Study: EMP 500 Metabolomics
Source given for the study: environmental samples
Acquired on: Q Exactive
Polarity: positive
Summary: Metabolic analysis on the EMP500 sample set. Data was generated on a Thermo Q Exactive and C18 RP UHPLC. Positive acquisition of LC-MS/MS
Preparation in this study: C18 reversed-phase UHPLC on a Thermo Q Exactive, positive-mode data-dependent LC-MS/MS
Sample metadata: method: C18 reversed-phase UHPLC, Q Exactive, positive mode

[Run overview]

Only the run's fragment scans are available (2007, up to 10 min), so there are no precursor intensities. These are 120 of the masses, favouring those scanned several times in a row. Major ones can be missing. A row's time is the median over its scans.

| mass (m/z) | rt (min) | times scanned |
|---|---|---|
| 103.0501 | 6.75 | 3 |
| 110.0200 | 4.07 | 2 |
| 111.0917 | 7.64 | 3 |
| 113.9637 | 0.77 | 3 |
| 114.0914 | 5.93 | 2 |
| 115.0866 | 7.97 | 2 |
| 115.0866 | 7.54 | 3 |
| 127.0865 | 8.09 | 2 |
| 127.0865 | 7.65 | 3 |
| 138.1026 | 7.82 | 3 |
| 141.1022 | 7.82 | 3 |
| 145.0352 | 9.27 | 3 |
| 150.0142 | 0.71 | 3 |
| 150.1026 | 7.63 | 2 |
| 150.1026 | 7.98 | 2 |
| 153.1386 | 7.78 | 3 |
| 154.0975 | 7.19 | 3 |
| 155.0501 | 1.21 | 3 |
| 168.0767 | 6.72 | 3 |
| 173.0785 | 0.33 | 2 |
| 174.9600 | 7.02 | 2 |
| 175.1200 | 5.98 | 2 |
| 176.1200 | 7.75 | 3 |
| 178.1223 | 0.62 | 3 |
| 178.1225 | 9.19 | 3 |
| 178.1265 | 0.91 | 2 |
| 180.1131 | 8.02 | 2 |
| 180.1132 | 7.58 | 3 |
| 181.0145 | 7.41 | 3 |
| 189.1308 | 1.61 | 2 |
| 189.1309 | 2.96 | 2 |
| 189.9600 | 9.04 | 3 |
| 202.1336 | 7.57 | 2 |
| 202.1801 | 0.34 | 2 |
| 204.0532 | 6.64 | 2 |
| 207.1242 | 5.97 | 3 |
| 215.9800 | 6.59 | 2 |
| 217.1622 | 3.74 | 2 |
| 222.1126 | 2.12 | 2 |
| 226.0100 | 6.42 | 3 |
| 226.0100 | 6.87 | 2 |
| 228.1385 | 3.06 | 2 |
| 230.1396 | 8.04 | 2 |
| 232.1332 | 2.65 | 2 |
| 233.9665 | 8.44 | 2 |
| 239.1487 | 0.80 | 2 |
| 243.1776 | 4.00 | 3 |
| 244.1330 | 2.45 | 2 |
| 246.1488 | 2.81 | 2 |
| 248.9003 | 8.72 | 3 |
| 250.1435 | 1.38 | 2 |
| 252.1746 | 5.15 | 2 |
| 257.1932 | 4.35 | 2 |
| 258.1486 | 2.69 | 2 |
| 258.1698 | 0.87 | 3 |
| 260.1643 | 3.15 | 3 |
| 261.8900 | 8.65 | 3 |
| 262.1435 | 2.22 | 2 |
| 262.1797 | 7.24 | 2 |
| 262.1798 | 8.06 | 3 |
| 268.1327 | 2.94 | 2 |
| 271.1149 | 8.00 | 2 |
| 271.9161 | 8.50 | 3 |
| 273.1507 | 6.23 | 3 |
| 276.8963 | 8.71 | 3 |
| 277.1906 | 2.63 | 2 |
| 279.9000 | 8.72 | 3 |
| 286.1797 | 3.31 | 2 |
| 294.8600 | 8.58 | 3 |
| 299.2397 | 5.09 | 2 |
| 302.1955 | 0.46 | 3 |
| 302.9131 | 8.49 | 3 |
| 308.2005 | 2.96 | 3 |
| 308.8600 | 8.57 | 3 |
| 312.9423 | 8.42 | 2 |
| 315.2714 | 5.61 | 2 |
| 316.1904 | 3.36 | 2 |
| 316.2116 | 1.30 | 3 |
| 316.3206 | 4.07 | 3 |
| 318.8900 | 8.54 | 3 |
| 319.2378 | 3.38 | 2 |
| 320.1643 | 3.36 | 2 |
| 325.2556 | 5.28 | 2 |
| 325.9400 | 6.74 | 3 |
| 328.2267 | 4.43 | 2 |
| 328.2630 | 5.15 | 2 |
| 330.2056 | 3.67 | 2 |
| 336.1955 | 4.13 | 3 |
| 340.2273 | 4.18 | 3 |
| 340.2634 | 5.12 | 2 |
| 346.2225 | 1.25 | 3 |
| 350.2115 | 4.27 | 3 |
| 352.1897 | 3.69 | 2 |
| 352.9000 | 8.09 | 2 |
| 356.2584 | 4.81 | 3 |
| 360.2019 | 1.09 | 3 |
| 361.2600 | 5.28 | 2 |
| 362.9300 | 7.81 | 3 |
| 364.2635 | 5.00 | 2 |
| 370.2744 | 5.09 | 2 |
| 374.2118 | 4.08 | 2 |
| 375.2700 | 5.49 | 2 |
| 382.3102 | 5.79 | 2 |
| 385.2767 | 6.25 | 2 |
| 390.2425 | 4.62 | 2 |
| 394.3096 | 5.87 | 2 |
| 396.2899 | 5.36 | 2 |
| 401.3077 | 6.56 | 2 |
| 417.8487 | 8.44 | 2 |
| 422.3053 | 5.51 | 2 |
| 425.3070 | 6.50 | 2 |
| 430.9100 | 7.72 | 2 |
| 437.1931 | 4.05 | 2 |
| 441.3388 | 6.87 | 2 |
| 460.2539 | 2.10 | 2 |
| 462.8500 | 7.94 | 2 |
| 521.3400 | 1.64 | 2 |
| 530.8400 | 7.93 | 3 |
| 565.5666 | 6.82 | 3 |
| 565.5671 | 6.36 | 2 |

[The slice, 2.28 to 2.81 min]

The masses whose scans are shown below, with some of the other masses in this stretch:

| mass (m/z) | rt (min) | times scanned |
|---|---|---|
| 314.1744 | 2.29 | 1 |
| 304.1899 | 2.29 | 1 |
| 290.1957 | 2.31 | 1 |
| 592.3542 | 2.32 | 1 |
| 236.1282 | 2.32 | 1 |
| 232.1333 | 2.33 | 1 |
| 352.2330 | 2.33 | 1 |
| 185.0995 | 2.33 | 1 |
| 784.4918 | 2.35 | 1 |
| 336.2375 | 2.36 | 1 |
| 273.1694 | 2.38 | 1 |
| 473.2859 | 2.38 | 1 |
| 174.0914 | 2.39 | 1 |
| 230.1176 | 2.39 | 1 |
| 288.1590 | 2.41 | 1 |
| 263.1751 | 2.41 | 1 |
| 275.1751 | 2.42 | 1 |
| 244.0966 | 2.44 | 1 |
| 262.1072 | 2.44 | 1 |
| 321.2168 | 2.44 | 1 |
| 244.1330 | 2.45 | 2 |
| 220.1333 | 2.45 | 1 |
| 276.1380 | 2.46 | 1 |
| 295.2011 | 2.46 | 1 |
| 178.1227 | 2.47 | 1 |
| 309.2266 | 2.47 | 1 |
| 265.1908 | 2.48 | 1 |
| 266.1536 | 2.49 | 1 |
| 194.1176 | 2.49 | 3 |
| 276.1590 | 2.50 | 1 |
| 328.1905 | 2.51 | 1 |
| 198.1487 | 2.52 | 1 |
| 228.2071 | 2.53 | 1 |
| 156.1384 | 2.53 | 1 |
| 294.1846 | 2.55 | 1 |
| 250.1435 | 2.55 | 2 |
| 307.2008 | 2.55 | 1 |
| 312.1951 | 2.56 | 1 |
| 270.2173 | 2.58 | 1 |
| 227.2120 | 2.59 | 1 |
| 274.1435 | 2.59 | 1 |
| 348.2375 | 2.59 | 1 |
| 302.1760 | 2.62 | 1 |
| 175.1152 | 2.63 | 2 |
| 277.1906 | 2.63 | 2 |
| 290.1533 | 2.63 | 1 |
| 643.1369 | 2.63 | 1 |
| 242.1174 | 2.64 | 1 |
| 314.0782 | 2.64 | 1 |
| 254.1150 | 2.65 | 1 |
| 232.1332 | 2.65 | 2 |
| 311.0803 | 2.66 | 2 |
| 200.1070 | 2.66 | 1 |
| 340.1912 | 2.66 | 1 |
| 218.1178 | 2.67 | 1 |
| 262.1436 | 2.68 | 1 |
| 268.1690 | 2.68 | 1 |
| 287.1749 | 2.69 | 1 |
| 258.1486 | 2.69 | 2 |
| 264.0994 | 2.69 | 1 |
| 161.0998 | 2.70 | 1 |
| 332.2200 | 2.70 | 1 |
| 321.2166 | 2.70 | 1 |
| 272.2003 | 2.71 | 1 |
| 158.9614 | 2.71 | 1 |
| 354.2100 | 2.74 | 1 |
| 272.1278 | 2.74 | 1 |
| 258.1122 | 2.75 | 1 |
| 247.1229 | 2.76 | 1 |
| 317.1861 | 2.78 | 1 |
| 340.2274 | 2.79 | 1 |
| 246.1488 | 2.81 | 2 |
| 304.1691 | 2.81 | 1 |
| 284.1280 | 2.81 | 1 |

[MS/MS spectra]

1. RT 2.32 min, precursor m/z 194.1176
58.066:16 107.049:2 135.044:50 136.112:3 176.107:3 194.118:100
Ion formula C11H16NO2+; adduct and structure open. Confidence 1.00.
Fragment ions:
194.118 C11H16NO2+ precursor
176.107 C11H14NO+
136.112 C9H14N+
135.044 C8H7O2+
107.049 C7H7O+
58.066 C3H8N+

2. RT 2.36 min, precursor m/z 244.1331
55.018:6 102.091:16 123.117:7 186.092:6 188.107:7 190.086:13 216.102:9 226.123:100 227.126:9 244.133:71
Ion formula C15H18NO2+; adduct and structure open. Confidence 0.96.
Fragment ions:
244.133 C15H18NO2+ precursor
226.123 C15H16NO+
216.102 C13H14NO2+
190.086 C11H12NO2+
188.107 C12H14NO+
186.092 C12H12NO+
123.117 C9H15+
102.091 C5H12NO+
55.018 C3H3O+

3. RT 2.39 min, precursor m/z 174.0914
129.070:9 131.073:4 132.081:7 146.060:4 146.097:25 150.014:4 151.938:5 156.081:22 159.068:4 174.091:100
Ion formula C11H12NO+; adduct and structure open. Confidence 1.00.
Fragment ions:
174.091 C11H12NO+ precursor
159.068 C10H9NO+•
156.081 C11H10N+
146.097 C10H12N+
146.060 C9H8NO+
132.081 C9H10N+
131.073 C9H9N+•
129.070 C10H9+

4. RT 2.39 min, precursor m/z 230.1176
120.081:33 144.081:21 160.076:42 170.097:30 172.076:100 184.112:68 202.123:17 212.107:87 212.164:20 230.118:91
C14H16NO2+; most likely C14H15NO2 as [M+H]+. No structure assigned. Confidence 0.83.
Fragment ions:
230.118 C14H16NO2+ precursor
212.107 C14H14NO+
202.123 C13H16NO+
184.112 C13H14N+
172.076 C11H10NO+
170.097 C12H12N+
160.076 C10H10NO+
144.081 C10H10N+
120.081 C8H10N+

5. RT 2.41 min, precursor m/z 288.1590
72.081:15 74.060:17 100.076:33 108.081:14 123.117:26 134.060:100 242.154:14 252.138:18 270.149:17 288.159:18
C17H22NO3+; most likely C17H21NO3 as [M+H]+. No structure assigned. Confidence 0.91.
Fragment ions:
288.159 C17H22NO3+ precursor
270.149 C17H20NO2+
252.138 C17H18NO+
242.154 C16H20NO+
134.060 C8H8NO+
123.117 C9H15+
108.081 C7H10N+
100.076 C5H10NO+
74.060 C3H8NO+
72.081 C4H10N+

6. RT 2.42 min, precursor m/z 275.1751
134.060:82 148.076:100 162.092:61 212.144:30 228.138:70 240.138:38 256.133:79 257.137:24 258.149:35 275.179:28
Ion formula probably C16H23N2O2+. Confidence 0.57.
Ranked candidates for C16H22N2O2 [M+H]+:
OCC1CC2Cc3nc(O)ccc3C3(C1)NCCCC23, p=0.17
CC1CC2Cc3nc(O)ccc3C3(C1)NCCC(O)C23, p=0.09
other, p=0.74
Fragment ions:
275.179 C16H23N2O2+ precursor
258.149 C16H20NO2+
240.138 C16H18NO+
228.138 C15H18NO+
212.144 C15H18N+
162.092 C10H12NO+
148.076 C9H10NO+
134.060 C8H8NO+

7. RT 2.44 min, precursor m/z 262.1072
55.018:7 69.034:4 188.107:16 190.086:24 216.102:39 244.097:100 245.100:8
C14H16NO4+; most likely C14H15NO4 as [M+H]+. No structure assigned. Confidence 0.91.
Fragment ions:
244.097 C14H14NO3+
216.102 C13H14NO2+
190.086 C11H12NO2+
188.107 C12H14NO+
69.034 C4H5O+
55.018 C3H3O+

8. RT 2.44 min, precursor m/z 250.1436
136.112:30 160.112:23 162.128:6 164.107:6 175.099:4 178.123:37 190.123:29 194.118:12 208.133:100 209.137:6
Ion formula C14H20NO3+; adduct and structure open. Confidence 1.00.
Fragment ions:
208.133 C12H18NO2+
194.118 C11H16NO2+
190.123 C12H16NO+
178.123 C11H16NO+
164.107 C10H14NO+
162.128 C11H16N+
160.112 C11H14N+
136.112 C9H14N+

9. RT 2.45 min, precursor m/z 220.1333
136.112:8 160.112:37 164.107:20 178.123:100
Ion formula C13H18NO2+; adduct and structure open. Confidence 1.00.
Fragment ions:
178.123 C11H16NO+
164.107 C10H14NO+
160.112 C11H14N+
136.112 C9H14N+

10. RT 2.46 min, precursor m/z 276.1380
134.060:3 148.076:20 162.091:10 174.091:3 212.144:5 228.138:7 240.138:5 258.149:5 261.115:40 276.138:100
Ion formula probably C19H18NO+. Confidence 0.80.
Fragment ions:
276.138 C19H18NO+ precursor
261.115 C18H15NO+•
174.091 C11H12NO+
162.091 C10H12NO+
148.076 C9H10NO+
134.060 C8H8NO+

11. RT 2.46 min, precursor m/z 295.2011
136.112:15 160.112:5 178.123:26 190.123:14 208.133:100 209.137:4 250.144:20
Ion formula probably C16H27N2O3+. Confidence 0.68.
Fragment ions:
250.144 C14H20NO3+
208.133 C12H18NO2+
190.123 C12H16NO+
178.123 C11H16NO+
160.112 C11H14N+
136.112 C9H14N+

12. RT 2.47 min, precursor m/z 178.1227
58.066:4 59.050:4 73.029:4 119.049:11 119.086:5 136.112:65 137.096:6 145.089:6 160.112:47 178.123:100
Ion formula C11H16NO+; adduct and structure open. Confidence 1.00.
Fragment ions:
178.123 C11H16NO+ precursor
160.112 C11H14N+
137.096 C9H13O+
136.112 C9H14N+
119.086 C9H11+
119.049 C8H7O+
59.050 C3H7O+
58.066 C3H8N+

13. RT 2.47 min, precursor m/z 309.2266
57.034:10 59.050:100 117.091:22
C15H33O6+; most likely C15H32O6 as [M+H]+. No structure assigned. Confidence 1.00.
Ranked candidates for C15H32O6 [M+H]+:
PPG (5), CC(O)COC(C)COC(C)COC(C)COC(C)CO, p=0.28
CC(O)COCC(C)OC(C)COCC(C)OC(C)CO, p=0.08
CC(O)COC(C)COCC(C)OCC(C)OCC(C)O, p=0.04
OCCCOCCCOCCCOCCCOCCCO, p=0.03
other, p=0.57
Fragment ions:
117.091 C6H13O2+
59.050 C3H7O+
57.034 C3H5O+

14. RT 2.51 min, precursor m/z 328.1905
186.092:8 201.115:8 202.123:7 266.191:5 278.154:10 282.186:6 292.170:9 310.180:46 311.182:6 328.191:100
Ion formula C20H26NO3+; adduct and structure open. Confidence 0.98.
Fragment ions:
328.191 C20H26NO3+ precursor
310.180 C20H24NO2+
292.170 C20H22NO+
282.186 C19H24NO+
278.154 C19H20NO+
266.191 C19H24N+
202.123 C13H16NO+
201.115 C13H15NO+•
186.092 C12H12NO+

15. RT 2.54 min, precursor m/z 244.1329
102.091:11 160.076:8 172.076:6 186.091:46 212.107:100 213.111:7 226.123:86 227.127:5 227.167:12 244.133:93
Ion formula C15H18NO2+; adduct and structure open. Confidence 0.99.
Fragment ions:
244.133 C15H18NO2+ precursor
226.123 C15H16NO+
212.107 C14H14NO+
186.091 C12H12NO+
172.076 C11H10NO+
160.076 C10H10NO+
102.091 C5H12NO+

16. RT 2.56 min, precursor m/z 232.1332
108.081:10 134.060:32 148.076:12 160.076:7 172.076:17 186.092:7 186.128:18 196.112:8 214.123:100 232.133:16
Ion formula C14H18NO2+; adduct and structure open. Confidence 1.00.
Fragment ions:
232.133 C14H18NO2+ precursor
214.123 C14H16NO+
196.112 C14H14N+
186.128 C13H16N+
186.092 C12H12NO+
172.076 C11H10NO+
160.076 C10H10NO+
148.076 C9H10NO+
134.060 C8H8NO+
108.081 C7H10N+

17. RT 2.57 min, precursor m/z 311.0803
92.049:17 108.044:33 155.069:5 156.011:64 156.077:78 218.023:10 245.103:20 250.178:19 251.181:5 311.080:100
[M+H]+ of Sulfadimethoxine (C12H14N4O4S); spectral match. COc1cc(NS(=O)(=O)c2ccc(N)cc2)nc(OC)n1 Could also be Sulfadoxine (COc1ncnc(NS(=O)(=O)c2ccc(N)cc2)c1OC).
Fragment ions:
311.080 C12H15N4O4S+ precursor
245.103 C12H13N4O2+
218.023 C6H8N3O4S+
156.077 C6H10N3O2+
156.011 C6H6NO2S+
108.044 C6H6NO+
92.049 C6H6N+

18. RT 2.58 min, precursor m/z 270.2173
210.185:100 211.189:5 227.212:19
C14H28N3O2+; most likely C14H27N3O2 as [M+H]+. No structure assigned. Confidence 0.90.
Fragment ions:
227.212 C13H27N2O+
210.185 C13H24NO+

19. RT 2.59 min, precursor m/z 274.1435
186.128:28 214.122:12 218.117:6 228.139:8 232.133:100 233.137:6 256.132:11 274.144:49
C16H20NO3+; most likely C16H19NO3 as [M+H]+. No structure assigned. Confidence 0.87.
Fragment ions:
274.144 C16H20NO3+ precursor
256.132 C16H18NO2+
232.133 C14H18NO2+
228.139 C15H18NO+
218.117 C13H16NO2+
214.122 C14H16NO+
186.128 C13H16N+

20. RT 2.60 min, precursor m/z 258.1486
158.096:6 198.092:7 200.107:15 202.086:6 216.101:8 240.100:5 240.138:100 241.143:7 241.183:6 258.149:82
Ion formula C16H20NO2+; adduct and structure open. Confidence 0.99.
Fragment ions:
258.149 C16H20NO2+ precursor
240.138 C16H18NO+
216.101 C13H14NO2+
202.086 C12H12NO2+
200.107 C13H14NO+
198.092 C13H12NO+
158.096 C11H12N+

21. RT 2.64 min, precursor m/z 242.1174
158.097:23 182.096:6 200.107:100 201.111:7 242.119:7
Ion formula C15H16NO2+; adduct and structure open. Confidence 0.99.
Fragment ions:
242.119 C15H16NO2+ precursor
200.107 C13H14NO+
182.096 C13H12N+
158.097 C11H12N+

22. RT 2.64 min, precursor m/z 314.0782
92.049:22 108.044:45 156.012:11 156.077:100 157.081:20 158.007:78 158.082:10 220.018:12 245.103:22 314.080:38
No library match. Formula: undetermined. Small ions: 158.082 C7H12NO3+, 156.077 C6H10N3O2+, 108.044 C6H6NO+, 92.049 C6H6N+.

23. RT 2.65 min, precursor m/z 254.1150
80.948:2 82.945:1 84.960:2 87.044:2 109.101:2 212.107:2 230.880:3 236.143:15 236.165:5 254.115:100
Ion formula probably C11H21KNO3+. This ion alone may not settle the call.

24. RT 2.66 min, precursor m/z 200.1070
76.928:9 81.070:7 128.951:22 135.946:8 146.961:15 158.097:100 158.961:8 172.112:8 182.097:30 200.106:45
C13H14NO+; most likely C13H13NO as [M+H]+. No structure assigned. Confidence 0.77.
Fragment ions:
200.106 C13H14NO+ precursor
182.097 C13H12N+
172.112 C12H14N+
158.097 C11H12N+
81.070 C6H9+

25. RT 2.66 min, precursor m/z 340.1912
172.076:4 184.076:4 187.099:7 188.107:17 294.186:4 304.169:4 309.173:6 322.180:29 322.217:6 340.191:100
Ion formula C21H26NO3+; adduct and structure open. Confidence 1.00.
Fragment ions:
340.191 C21H26NO3+ precursor
322.180 C21H24NO2+
309.173 C20H23NO2+•
304.169 C21H22NO+
294.186 C20H24NO+
188.107 C12H14NO+
187.099 C12H13NO+•
184.076 C12H10NO+
172.076 C11H10NO+

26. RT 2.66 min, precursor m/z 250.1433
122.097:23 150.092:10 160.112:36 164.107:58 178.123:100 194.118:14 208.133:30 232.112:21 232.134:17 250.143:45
Ion formula C14H20NO3+; adduct and structure open. Confidence 0.99.
Fragment ions:
250.143 C14H20NO3+ precursor
232.134 C14H18NO2+
208.133 C12H18NO2+
194.118 C11H16NO2+
178.123 C11H16NO+
164.107 C10H14NO+
160.112 C11H14N+
150.092 C9H12NO+
122.097 C8H12N+

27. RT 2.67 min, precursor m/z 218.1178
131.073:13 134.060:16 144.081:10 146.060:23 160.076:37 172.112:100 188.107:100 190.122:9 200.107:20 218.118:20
C13H16NO2+; most likely C13H15NO2 as [M+H]+. No structure assigned. Confidence 0.93.
Ranked candidates for C13H15NO2 [M+H]+:
1-methylspiro[indole-3,4'-oxane]-2-one, CN1C(=O)C2(CCOCC2)c2ccccc21, p=0.08
3-ethyl-1,3-dimethylquinoline-2,4-dione, CCC1(C)C(=O)c2ccccc2N(C)C1=O, p=0.04
3-(hydroxymethyl)-1-methyl-3-prop-2-enylindol-2-one, C=CCC1(CO)C(=O)N(C)c2ccccc21, p=0.03
other, p=0.85
Fragment ions:
218.118 C13H16NO2+ precursor
200.107 C13H14NO+
190.122 C12H16NO+
188.107 C12H14NO+
172.112 C12H14N+
160.076 C10H10NO+
146.060 C9H8NO+
144.081 C10H10N+
134.060 C8H8NO+
131.073 C9H9N+•

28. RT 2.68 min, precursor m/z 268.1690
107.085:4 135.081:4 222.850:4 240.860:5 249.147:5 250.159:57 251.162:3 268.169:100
Ion formula C18H22NO+; adduct and structure open. Confidence 0.90.
Ranked candidates for C18H21NO [M+H]+:
Azacyclonol, OC(c1ccccc1)(c1ccccc1)C1CCNCC1, p=0.24
Pipradrol, OC(c1ccccc1)(c1ccccc1)C1CCCCN1, p=0.10
Cc1cccc(C)c1C(O)C1CCCc2cccnc21, p=0.03
other, p=0.63
Fragment ions:
268.169 C18H22NO+ precursor
250.159 C18H20N+
135.081 C9H11O+
107.085 C8H11+

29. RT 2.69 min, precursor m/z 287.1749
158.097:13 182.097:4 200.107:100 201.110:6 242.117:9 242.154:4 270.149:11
Ion formula C17H23N2O2+; adduct and structure open. Confidence 0.99.
Fragment ions:
270.149 C17H20NO2+
242.154 C16H20NO+
242.117 C15H16NO2+
200.107 C13H14NO+
182.097 C13H12N+
158.097 C11H12N+

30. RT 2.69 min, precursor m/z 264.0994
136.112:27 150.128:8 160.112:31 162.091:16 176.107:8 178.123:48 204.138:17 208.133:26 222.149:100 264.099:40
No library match. Formula: undetermined. Small ions: 160.112 C11H14N+, 150.128 C10H16N+, 136.112 C9H14N+.

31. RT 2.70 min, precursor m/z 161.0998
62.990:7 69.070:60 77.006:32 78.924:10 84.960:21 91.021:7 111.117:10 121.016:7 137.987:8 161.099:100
C8H17OS+; most likely C8H16OS as [M+H]+. No structure assigned. Confidence 0.78.
Ranked candidates for C8H16OS [M+H]+:
1-sulfinyloctane, CCCCCCCC=S=O, p=0.42
other, p=0.58
Fragment ions:
161.099 C8H17OS+ precursor
111.117 C8H15+
91.021 C3H7OS+
77.006 C2H5OS+
69.070 C5H9+
62.990 CH3OS+

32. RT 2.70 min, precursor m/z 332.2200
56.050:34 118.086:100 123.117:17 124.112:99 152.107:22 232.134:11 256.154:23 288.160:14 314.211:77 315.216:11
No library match. Formula candidates: C18H31NNaO3+ 0.14. Losses from the precursor: H2O to 314.211. Small ions: 124.112 C8H14N+, 123.117 C9H15+, 118.086 C5H12NO2+, 56.050 C3H6N+.

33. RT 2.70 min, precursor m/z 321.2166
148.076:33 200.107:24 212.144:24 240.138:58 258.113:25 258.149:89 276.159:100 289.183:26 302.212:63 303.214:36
Ion formula probably C18H29N2O3+. A better scan would help confirm this. Confidence 0.73.
Fragment ions:
276.159 C16H22NO3+
258.149 C16H20NO2+
240.138 C16H18NO+
212.144 C15H18N+
148.076 C9H10NO+

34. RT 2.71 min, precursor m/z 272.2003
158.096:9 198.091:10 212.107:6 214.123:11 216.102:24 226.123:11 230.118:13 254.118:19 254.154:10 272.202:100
Ion formula probably C18H26NO+. A better scan would help confirm this.

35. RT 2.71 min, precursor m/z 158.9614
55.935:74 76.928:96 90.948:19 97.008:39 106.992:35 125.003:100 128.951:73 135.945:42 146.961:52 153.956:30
Likely salt cluster ion. Confidence 0.80.

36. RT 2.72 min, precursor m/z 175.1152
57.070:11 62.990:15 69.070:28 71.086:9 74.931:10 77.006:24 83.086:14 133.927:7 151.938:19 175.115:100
Ion formula probably C9H19OS+. Confidence 0.55.
Ranked candidates for C9H18OS [M+H]+:
CCCCCCCCC=S=O (in silico), p=0.13
other, p=0.87
Fragment ions:
175.115 C9H19OS+ precursor
83.086 C6H11+
77.006 C2H5OS+
71.086 C5H11+
69.070 C5H9+
62.990 CH3OS+
57.070 C4H9+

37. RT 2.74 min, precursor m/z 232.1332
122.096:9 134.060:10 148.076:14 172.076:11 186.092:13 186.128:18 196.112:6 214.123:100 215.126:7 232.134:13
Ion formula C14H18NO2+; adduct and structure open. Confidence 1.00.
Fragment ions:
232.134 C14H18NO2+ precursor
214.123 C14H16NO+
196.112 C14H14N+
186.128 C13H16N+
186.092 C12H12NO+
172.076 C11H10NO+
148.076 C9H10NO+
134.060 C8H8NO+
122.096 C8H12N+

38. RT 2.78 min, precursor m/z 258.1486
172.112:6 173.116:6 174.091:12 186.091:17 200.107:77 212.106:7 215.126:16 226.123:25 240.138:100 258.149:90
Ion formula C16H20NO2+; adduct and structure open. Confidence 0.99.
Fragment ions:
258.149 C16H20NO2+ precursor
240.138 C16H18NO+
226.123 C15H16NO+
212.106 C14H14NO+
200.107 C13H14NO+
186.091 C12H12NO+
174.091 C11H12NO+
172.112 C12H14N+

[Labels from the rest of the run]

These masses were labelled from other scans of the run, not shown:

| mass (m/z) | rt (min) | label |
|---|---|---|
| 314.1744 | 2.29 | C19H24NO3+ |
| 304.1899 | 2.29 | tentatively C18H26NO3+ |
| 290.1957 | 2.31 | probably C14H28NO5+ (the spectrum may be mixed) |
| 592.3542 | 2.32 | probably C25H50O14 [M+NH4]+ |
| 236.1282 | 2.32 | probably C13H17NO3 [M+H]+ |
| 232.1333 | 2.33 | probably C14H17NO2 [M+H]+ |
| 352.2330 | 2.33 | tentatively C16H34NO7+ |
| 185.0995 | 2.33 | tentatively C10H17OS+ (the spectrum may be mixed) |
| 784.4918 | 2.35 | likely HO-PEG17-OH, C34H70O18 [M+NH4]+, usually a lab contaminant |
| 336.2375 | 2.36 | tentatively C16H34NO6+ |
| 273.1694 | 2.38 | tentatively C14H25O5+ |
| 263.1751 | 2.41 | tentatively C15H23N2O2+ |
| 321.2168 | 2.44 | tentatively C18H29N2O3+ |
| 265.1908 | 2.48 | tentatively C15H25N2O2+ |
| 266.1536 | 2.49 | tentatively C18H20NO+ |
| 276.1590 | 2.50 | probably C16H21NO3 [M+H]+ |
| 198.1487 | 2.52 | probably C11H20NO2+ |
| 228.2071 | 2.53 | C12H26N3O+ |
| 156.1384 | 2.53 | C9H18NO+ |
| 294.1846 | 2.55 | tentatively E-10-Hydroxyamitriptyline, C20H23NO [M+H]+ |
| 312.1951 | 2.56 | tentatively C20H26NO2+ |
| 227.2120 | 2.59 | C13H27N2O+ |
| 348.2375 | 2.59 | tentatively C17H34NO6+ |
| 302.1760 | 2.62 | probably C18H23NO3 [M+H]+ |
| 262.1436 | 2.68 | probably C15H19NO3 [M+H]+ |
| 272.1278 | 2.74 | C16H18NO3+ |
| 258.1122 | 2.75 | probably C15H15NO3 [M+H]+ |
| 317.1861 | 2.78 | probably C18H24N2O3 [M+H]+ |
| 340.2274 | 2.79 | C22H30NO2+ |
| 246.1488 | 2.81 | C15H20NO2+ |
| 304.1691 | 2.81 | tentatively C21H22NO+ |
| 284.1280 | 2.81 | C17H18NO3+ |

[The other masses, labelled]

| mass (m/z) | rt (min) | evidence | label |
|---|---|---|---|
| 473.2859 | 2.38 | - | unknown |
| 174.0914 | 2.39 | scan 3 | C11H12NO+ |
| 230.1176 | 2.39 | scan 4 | probably C14H15NO2 [M+H]+ |
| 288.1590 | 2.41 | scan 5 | probably C17H21NO3 [M+H]+ |
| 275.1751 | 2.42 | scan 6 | tentatively C16H23N2O2+ |
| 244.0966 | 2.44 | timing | probably [M+H-H2O]+ of the molecule that gives 262.1072 (C14H15NO4) |
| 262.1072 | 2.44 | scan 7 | probably C14H15NO4 [M+H]+ |
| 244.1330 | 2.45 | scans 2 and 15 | C15H18NO2+ |
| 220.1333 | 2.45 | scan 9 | C13H18NO2+ |
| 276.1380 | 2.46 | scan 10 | tentatively C19H18NO+ |
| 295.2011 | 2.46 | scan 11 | tentatively C16H27N2O3+ |
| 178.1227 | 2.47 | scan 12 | C11H16NO+ |
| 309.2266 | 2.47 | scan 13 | probably C15H32O6 [M+H]+ |
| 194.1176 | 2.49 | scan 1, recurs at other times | C11H16NO2+ (perhaps background, or a peak's tail) |
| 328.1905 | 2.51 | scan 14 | C20H26NO3+ |
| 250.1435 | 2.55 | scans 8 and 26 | C14H20NO3+ |
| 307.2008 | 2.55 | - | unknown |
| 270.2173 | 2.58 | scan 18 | probably C14H27N3O2 [M+H]+ |
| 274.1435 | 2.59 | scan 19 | probably C16H19NO3 [M+H]+ |
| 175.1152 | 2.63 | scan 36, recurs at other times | tentatively C9H19OS+ (perhaps background, or a peak's tail) |
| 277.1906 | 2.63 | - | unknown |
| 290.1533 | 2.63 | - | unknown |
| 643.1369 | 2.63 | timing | probably [2M+Na]+ of the molecule that gives 311.0803 (putatively Sulfadimethoxine or an isomer), often an added standard |
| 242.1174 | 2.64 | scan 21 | C15H16NO2+ |
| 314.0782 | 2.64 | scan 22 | unknown |
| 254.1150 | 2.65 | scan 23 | tentatively C11H21KNO3+ |
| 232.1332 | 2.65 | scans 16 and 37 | C14H18NO2+ |
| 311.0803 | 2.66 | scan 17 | putatively Sulfadimethoxine or an isomer, C12H14N4O4S [M+H]+, often an added standard |
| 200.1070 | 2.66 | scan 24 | probably C13H13NO [M+H]+ |
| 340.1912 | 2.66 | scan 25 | C21H26NO3+ |
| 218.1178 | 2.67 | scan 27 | probably C13H15NO2 [M+H]+ |
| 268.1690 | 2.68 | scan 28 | C18H22NO+ |
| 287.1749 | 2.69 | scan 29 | C17H23N2O2+ |
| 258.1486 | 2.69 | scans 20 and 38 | C16H20NO2+ |
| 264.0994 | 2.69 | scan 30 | unknown |
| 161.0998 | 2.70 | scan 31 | probably C8H16OS [M+H]+ |
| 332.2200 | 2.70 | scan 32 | unknown |
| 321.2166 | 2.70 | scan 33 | tentatively C18H29N2O3+ |
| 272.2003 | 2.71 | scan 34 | tentatively C18H26NO+ |
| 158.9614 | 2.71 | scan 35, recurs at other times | probably a salt cluster ion (perhaps background, or a peak's tail) |
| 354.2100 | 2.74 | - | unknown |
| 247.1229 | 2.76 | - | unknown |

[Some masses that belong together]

- At 2.44 min, 2 masses probably come from one molecule, C14H15NO4: 262.1072 [M+H]+ and 244.0966 [M+H-H2O]+.
- At 2.66 min, 2 masses probably come from one molecule, putatively Sulfadimethoxine or an isomer (C12H14N4O4S), often an added standard: 311.0803 [M+H]+ and 643.1369 [2M+Na]+.